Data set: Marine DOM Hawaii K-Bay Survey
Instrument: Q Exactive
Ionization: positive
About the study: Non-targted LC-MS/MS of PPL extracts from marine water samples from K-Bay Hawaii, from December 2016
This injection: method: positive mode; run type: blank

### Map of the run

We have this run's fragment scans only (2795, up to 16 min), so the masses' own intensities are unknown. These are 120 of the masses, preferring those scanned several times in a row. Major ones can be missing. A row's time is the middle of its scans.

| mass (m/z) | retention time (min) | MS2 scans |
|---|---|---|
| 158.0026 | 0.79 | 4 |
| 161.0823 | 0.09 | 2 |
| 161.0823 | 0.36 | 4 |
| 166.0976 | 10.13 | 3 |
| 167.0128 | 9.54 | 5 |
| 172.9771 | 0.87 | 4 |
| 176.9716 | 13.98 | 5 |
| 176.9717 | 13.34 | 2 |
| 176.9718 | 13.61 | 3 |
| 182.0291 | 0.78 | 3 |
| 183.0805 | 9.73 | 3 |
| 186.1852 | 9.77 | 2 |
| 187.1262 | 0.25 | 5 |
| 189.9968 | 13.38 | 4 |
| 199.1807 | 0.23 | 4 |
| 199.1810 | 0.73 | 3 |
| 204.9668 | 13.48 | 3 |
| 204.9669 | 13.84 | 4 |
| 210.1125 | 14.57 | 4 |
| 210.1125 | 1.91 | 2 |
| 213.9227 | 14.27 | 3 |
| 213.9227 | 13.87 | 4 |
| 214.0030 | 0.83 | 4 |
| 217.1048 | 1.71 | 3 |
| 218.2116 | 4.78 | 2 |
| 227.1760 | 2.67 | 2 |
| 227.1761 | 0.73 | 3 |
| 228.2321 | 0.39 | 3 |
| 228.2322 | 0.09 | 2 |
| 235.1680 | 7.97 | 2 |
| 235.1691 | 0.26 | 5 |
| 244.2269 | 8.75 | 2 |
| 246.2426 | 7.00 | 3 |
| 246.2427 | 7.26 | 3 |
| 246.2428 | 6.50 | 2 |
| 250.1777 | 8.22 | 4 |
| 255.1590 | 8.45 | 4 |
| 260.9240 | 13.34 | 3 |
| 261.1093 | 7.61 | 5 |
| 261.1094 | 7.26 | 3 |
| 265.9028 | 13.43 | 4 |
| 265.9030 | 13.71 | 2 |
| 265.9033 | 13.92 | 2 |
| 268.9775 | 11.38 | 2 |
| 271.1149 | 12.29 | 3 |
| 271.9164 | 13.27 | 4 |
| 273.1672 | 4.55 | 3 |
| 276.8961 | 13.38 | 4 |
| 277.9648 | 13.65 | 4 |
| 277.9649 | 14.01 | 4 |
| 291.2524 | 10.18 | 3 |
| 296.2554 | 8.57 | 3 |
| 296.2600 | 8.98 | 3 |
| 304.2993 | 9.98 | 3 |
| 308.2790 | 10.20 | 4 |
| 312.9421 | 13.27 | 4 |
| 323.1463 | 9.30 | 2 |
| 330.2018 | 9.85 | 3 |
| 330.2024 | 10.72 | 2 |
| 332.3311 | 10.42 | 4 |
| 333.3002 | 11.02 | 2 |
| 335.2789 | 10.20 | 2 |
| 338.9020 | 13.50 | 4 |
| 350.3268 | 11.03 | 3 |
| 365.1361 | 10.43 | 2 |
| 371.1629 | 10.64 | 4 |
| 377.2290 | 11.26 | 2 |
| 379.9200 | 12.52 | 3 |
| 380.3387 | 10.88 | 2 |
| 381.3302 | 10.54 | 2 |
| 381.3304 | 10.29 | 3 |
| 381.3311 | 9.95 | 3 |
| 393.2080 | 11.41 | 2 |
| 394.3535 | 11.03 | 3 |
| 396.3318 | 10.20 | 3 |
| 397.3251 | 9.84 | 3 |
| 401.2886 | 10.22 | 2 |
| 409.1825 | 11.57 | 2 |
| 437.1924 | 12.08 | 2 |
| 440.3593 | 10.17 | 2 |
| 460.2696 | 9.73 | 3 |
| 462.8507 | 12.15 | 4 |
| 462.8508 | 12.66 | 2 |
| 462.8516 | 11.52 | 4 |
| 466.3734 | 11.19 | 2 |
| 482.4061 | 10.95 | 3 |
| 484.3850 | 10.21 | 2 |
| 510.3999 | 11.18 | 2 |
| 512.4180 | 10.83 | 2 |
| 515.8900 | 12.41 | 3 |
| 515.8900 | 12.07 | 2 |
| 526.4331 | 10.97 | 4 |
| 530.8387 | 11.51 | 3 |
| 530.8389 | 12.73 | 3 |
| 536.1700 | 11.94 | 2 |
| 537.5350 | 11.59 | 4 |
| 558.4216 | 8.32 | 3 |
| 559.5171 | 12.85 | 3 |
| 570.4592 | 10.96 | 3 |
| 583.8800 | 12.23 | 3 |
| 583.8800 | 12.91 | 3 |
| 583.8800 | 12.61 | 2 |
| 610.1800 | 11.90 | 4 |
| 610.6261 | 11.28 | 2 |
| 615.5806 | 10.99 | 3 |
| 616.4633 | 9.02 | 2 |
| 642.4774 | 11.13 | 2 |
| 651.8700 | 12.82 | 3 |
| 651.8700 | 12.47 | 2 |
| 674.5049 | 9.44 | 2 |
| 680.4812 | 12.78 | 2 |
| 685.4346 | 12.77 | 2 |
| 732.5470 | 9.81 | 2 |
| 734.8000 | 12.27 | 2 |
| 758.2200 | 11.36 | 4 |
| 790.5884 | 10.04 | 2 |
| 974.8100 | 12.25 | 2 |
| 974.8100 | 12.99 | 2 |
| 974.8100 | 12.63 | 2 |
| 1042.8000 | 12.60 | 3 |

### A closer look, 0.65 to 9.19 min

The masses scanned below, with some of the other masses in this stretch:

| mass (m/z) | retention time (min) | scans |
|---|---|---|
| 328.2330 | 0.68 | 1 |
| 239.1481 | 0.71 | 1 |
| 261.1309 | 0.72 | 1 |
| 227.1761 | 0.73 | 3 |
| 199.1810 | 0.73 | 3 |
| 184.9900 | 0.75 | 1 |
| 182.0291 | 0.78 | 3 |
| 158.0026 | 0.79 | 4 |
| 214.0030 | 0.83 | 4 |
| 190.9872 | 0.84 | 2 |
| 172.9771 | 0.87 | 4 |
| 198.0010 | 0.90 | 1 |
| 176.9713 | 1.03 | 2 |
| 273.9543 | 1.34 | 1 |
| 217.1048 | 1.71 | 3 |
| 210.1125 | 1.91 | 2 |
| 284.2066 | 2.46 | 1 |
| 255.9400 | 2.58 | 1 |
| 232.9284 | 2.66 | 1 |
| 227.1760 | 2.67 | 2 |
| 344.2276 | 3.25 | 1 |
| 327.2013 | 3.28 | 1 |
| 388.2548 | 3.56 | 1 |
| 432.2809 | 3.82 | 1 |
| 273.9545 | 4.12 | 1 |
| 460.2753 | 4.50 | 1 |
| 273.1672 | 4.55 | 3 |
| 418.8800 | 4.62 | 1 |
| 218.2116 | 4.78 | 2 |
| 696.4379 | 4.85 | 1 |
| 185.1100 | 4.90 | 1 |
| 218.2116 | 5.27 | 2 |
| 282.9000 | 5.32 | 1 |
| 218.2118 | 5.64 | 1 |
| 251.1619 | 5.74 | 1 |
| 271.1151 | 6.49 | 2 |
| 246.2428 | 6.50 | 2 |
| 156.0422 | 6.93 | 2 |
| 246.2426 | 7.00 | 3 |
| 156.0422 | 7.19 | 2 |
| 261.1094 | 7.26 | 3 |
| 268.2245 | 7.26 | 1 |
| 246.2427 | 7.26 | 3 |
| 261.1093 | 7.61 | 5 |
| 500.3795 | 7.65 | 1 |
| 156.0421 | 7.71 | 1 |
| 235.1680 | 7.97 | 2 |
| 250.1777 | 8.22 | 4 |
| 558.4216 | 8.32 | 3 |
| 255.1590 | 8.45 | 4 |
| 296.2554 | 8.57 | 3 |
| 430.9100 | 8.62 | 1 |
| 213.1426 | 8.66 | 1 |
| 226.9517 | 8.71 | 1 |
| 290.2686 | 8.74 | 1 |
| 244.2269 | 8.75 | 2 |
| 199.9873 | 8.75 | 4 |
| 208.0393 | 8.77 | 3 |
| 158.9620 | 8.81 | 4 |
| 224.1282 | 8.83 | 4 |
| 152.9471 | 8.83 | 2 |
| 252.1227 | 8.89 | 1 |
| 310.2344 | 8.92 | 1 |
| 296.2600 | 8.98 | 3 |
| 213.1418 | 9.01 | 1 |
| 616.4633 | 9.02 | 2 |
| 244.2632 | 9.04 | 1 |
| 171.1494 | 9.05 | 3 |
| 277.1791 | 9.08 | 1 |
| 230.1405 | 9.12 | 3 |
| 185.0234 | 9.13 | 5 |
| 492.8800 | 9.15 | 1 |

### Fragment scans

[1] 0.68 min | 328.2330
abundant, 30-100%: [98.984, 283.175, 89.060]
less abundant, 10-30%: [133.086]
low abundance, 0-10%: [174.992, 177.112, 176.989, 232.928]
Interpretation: Ion formula probably C14H34NO7+. A better scan would help confirm this. Much of the strong signal is not assigned to this ion.

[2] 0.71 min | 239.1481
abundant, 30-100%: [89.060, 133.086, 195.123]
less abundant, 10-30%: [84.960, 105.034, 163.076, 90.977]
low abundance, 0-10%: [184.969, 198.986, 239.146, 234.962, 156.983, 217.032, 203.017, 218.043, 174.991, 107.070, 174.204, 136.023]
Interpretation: Likely pentaethylene glycol, OCCOCCOCCOCCOCCO (C10H22O6, [M+H]+). Likely class: Organooxygen compounds. A better scan would help confirm this.
Ranked candidates for C10H22O6 [M+H]+: pentaethylene glycol, OCCOCCOCCOCCOCCO, p=0.80; other, p=0.20
Fragment ions: 239.146: C10H23O6+ precursor; 195.123: C8H19O5+ (C2H4O lost); 133.086: C6H13O3+ (piece *CCOCCOCCO); 107.070: C4H11O3+ (piece *OCCOCCO); 105.034: C7H5O+; 89.060: C4H9O2+ (piece *CCOCCO)

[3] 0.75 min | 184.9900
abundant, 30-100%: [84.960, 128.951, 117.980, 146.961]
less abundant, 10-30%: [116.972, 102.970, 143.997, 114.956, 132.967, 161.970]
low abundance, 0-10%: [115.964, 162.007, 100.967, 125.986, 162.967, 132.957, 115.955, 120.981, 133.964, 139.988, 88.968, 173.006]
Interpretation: Reads as inorganic or metal-containing ion.

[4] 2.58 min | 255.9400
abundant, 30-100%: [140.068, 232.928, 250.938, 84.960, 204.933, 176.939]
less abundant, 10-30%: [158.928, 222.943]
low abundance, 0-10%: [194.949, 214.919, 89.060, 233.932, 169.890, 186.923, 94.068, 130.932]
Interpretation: Reads as inorganic or metal-containing ion.

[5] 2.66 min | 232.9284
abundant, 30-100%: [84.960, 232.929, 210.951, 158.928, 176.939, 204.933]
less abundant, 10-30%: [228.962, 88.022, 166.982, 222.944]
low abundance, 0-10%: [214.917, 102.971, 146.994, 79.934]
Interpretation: Reads as inorganic or metal-containing ion.

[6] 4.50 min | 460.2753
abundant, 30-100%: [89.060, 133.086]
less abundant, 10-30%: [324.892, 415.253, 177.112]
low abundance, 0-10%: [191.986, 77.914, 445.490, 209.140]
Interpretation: Likely formula C19H38O11 ([M+NH4]+, ion C19H42NO11+). Likely class: Carboxylic acids and derivatives.
Ranked candidates for C19H38O11 [M+NH4]+: O=COCCOCCOCCOCCOCCOCCOCCOCCOCCO (in silico), p=0.18; O=C(O)CCOCCOCCOCCOCCOCCOCCOCCOCCO, p=0.12; other, p=0.70
Fragment ions: 415.253: C18H39O10+ (CH3NO lost); 209.140: C9H21O5+; 177.112: C8H17O4+; 133.086: C6H13O3+; 89.060: C4H9O2+

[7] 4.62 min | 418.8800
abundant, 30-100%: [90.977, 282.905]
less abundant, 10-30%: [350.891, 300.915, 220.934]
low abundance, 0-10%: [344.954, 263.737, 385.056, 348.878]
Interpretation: Reads as inorganic or metal-containing ion.

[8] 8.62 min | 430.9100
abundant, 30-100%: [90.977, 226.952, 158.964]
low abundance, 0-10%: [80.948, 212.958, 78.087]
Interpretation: Reads as salt cluster ion.

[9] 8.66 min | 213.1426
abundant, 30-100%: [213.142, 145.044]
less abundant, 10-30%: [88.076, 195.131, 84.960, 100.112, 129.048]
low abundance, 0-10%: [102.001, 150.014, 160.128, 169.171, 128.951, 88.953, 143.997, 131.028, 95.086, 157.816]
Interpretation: Losses from the precursor: H2O to 195.131.

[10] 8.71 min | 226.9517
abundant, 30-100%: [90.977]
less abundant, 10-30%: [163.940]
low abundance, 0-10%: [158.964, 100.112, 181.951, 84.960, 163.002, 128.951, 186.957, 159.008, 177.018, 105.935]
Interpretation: Reads as salt cluster ion.

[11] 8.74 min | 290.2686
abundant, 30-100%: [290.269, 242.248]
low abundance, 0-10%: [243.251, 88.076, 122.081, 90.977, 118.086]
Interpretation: Likely formula C16H35NO3 ([M+H]+, ion C16H36NO3+). Likely class: Organonitrogen compounds.
Ranked candidates for C16H35NO3 [M+H]+: N,N-bis(2-hydroxyethyl)dodecan-1-amine oxide, CCCCCCCCCCCC[N+]([O-])(CCO)CCO, p=0.46; other, p=0.54
Fragment ions: 290.269: C16H36NO3+ precursor; 242.248: C15H32NO+ (CH4O2 lost); 122.081: C4H12NO3+; 118.086: C5H12NO2+; 88.076: C4H10NO+

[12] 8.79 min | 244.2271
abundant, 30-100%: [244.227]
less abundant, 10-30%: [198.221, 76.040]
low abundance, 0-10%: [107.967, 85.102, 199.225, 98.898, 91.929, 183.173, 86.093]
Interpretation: [M+H]+ of C14H29NO2; a weak lead is 2-(dodecylamino)acetic acid, CCCCCCCCCCCCNCC(=O)O or something close to it. Likely class: Carboxylic acids and derivatives. A better scan would help confirm this.
Ranked candidates for C14H29NO2 [M+H]+: 2-(dodecylamino)acetic acid, CCCCCCCCCCCCNCC(=O)O, p=0.41; other, p=0.59
Fragment ions: 244.227: C14H30NO2+ precursor; 198.221: C13H28N+ (CH2O2 lost); 85.102: C6H13+; 76.040: C2H6NO2+

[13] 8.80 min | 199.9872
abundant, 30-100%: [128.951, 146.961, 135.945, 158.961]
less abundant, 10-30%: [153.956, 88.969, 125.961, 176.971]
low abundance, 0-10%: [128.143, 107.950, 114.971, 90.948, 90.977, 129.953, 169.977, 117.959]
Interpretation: Reads as inorganic or metal-containing ion.

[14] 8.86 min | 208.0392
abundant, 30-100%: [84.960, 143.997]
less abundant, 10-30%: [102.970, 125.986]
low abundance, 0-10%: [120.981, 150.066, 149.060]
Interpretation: Probably not a sample metabolite as such: calcium adduct ion, CaC7H10N3O2+.

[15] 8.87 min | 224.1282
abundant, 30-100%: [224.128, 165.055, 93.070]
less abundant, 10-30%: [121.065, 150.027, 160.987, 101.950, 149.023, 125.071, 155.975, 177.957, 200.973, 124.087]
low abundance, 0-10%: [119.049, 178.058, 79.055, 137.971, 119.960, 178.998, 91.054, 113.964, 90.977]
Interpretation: The ion is C12H18NO3+.

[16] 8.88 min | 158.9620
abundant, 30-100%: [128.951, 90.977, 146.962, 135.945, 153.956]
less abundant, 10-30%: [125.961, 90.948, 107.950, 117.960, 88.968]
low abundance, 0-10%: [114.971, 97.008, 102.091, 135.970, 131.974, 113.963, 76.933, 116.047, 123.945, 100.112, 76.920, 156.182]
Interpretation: Reads as salt cluster ion.

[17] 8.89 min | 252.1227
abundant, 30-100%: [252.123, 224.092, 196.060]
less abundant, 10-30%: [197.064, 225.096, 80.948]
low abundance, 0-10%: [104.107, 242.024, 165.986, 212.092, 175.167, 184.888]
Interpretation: Likely CCOC(=O)c1cc(C(=O)OCC)c(C)nc1C (C13H17NO4, [M+H]+).
Ranked candidates for C13H17NO4 [M+H]+: CCOC(=O)c1cc(C(=O)OCC)c(C)nc1C, p=0.74; other, p=0.26
Fragment ions: 252.123: C13H18NO4+ precursor; 224.092: C11H14NO4+ (C2H4 lost); 196.060: C9H10NO4+ (C4H8 lost); 104.107: C5H14NO+

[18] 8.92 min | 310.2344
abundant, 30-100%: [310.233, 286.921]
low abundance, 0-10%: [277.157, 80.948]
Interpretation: Ion formula probably C16H33NNaO3+. A better scan would help confirm this.

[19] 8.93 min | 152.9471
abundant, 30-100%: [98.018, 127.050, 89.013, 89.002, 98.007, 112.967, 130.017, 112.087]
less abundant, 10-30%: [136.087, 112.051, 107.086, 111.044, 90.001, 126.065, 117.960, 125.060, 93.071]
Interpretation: Unknown.

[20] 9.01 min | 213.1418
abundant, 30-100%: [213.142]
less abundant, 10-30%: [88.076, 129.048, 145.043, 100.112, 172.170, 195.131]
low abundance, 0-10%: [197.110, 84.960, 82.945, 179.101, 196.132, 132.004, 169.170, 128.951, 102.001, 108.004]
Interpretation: Losses from the precursor: H2O to 195.131.

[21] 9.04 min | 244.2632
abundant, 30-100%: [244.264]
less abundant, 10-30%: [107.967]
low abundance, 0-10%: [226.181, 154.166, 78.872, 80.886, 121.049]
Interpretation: Ion formula probably C15H34NO+.

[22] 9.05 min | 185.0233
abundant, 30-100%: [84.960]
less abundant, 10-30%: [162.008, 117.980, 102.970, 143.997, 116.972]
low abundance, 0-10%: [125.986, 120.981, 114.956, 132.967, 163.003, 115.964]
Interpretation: Reads as inorganic or metal-containing ion.

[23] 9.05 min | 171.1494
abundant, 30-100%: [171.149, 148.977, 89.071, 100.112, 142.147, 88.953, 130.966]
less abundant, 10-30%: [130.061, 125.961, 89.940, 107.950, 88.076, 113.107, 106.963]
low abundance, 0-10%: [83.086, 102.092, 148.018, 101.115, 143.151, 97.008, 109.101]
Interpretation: Likely formula C9H18N2O ([M+H]+, ion C9H19N2O+).

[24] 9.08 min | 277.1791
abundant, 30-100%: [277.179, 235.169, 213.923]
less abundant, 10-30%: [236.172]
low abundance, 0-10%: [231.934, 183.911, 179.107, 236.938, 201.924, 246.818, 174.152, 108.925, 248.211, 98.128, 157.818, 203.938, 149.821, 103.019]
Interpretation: Likely formula C17H24O3 ([M+H]+, ion C17H25O3+). A better scan would help confirm this.
Ranked candidates for C17H24O3 [M+H]+: 4-(2,6-dimethoxy-4-pentylphenyl)but-3-en-2-one, CCCCCc1cc(OC)c(C=CC(C)=O)c(OC)c1, p=0.12; other, p=0.88
Fragment ions: 277.179: C17H25O3+ precursor; 235.169: C15H23O2+ (C2H2O lost); 179.107: C11H15O2+ (C6H10O lost)

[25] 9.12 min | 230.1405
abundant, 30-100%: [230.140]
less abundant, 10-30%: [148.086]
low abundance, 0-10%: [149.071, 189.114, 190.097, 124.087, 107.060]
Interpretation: Ion formula probably C12H16N5+.
Fragment ions: 230.140: C12H16N5+ precursor; 189.114: C10H13N4+ (C2H3N lost); 148.086: C8H10N3+ (C4H6N2 lost); 124.087: C6H10N3+; 107.060: C6H7N2+

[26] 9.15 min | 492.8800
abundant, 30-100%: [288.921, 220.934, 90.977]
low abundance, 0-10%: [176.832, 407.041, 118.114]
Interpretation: Reads as inorganic or metal-containing ion.

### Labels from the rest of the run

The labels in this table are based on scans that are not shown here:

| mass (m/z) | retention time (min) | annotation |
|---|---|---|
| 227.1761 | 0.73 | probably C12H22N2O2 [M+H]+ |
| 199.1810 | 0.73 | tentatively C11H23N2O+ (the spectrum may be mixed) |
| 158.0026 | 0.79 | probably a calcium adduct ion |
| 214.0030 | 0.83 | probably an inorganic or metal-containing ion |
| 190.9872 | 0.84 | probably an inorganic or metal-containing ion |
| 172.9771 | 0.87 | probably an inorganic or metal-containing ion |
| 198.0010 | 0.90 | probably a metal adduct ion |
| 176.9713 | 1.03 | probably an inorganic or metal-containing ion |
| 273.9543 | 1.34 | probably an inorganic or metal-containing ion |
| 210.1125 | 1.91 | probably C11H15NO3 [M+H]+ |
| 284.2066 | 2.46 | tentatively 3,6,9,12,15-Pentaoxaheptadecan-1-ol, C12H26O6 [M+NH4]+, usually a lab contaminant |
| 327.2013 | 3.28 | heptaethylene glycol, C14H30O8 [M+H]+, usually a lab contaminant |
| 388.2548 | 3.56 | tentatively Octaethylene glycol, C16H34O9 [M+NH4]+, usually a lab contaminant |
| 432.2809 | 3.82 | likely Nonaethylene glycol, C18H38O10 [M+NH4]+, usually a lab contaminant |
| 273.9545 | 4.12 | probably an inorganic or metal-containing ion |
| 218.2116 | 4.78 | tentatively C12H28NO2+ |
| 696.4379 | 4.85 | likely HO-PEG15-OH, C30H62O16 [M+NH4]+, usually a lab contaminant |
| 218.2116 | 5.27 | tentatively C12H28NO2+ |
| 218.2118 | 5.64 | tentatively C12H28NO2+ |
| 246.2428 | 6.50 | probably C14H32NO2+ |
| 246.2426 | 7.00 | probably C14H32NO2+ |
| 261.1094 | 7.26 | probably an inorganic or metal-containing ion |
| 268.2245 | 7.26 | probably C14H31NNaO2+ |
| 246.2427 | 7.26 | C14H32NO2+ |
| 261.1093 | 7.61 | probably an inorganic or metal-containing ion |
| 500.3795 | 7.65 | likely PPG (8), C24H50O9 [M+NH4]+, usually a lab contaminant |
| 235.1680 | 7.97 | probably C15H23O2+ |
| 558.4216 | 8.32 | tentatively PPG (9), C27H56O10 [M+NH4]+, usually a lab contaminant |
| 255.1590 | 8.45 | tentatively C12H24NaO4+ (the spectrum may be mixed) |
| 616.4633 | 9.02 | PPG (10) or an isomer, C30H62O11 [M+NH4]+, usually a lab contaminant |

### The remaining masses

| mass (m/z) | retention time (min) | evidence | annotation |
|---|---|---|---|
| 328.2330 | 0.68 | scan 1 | tentatively C14H34NO7+ (the spectrum may be mixed) |
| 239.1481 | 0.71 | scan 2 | likely pentaethylene glycol, C10H22O6 [M+H]+, usually a lab contaminant |
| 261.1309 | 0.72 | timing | probably [M+Na]+ of the molecule that gives 239.1481 (likely pentaethylene glycol), usually a lab contaminant |
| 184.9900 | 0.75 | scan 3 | probably an inorganic or metal-containing ion |
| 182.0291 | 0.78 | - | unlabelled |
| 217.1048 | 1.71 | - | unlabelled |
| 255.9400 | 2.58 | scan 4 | probably an inorganic or metal-containing ion |
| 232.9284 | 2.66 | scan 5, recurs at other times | probably an inorganic or metal-containing ion (perhaps background, or a peak's tail) |
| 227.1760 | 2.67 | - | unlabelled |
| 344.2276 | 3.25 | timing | probably [M+NH4]+ of the molecule that gives 327.2013 (heptaethylene glycol), usually a lab contaminant |
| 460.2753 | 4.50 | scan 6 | probably C19H38O11 [M+NH4]+ |
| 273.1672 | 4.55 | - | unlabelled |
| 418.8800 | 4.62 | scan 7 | probably an inorganic or metal-containing ion |
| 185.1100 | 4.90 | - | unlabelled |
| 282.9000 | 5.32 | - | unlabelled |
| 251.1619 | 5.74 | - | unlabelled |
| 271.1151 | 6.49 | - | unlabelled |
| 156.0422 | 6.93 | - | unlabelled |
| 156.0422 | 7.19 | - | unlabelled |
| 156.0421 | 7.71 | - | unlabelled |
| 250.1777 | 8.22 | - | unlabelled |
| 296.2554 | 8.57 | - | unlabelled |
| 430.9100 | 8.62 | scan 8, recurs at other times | probably a salt cluster ion (perhaps background, or a peak's tail) |
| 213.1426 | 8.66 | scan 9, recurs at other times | unlabelled (perhaps background, or a peak's tail) |
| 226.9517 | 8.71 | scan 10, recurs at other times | probably a salt cluster ion (perhaps background, or a peak's tail) |
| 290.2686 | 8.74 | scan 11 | probably C16H35NO3 [M+H]+ |
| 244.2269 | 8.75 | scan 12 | tentatively 2-(dodecylamino)acetic acid or an isomer, C14H29NO2 [M+H]+, usually a lab contaminant |
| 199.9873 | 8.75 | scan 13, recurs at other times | probably an inorganic or metal-containing ion (perhaps background, or a peak's tail) |
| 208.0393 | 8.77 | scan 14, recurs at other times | probably a calcium adduct ion (perhaps background, or a peak's tail) |
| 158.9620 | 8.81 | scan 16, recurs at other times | probably a salt cluster ion (perhaps background, or a peak's tail) |
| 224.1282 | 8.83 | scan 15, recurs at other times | probably C12H18NO3+ (perhaps background, or a peak's tail) |
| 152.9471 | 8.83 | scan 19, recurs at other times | unlabelled (perhaps background, or a peak's tail) |
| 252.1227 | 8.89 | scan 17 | likely CCOC(=O)c1cc(C(=O)OCC)c(C)nc1C, C13H17NO4 [M+H]+ |
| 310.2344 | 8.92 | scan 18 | tentatively C16H33NNaO3+ |
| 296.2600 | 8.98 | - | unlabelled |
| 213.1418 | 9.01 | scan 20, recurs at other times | unlabelled (perhaps background, or a peak's tail) |
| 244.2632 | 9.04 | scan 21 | tentatively C15H34NO+ |
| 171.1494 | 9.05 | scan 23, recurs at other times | probably C9H18N2O [M+H]+ (perhaps background, or a peak's tail) |
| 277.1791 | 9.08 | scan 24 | probably C17H24O3 [M+H]+ |
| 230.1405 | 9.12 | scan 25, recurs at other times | tentatively C12H16N5+ (perhaps background, or a peak's tail) |
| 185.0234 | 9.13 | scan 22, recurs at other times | probably an inorganic or metal-containing ion (perhaps background, or a peak's tail) |
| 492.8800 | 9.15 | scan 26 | probably an inorganic or metal-containing ion |

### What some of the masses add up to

- At 0.71 min, 2 masses probably come from one molecule, likely pentaethylene glycol (C10H22O6), usually a lab contaminant: 239.1481 [M+H]+ and 261.1309 [M+Na]+.
- At 3.28 min, 2 masses probably come from one molecule, heptaethylene glycol (C14H30O8), usually a lab contaminant: 327.2013 [M+H]+ and 344.2276 [M+NH4]+.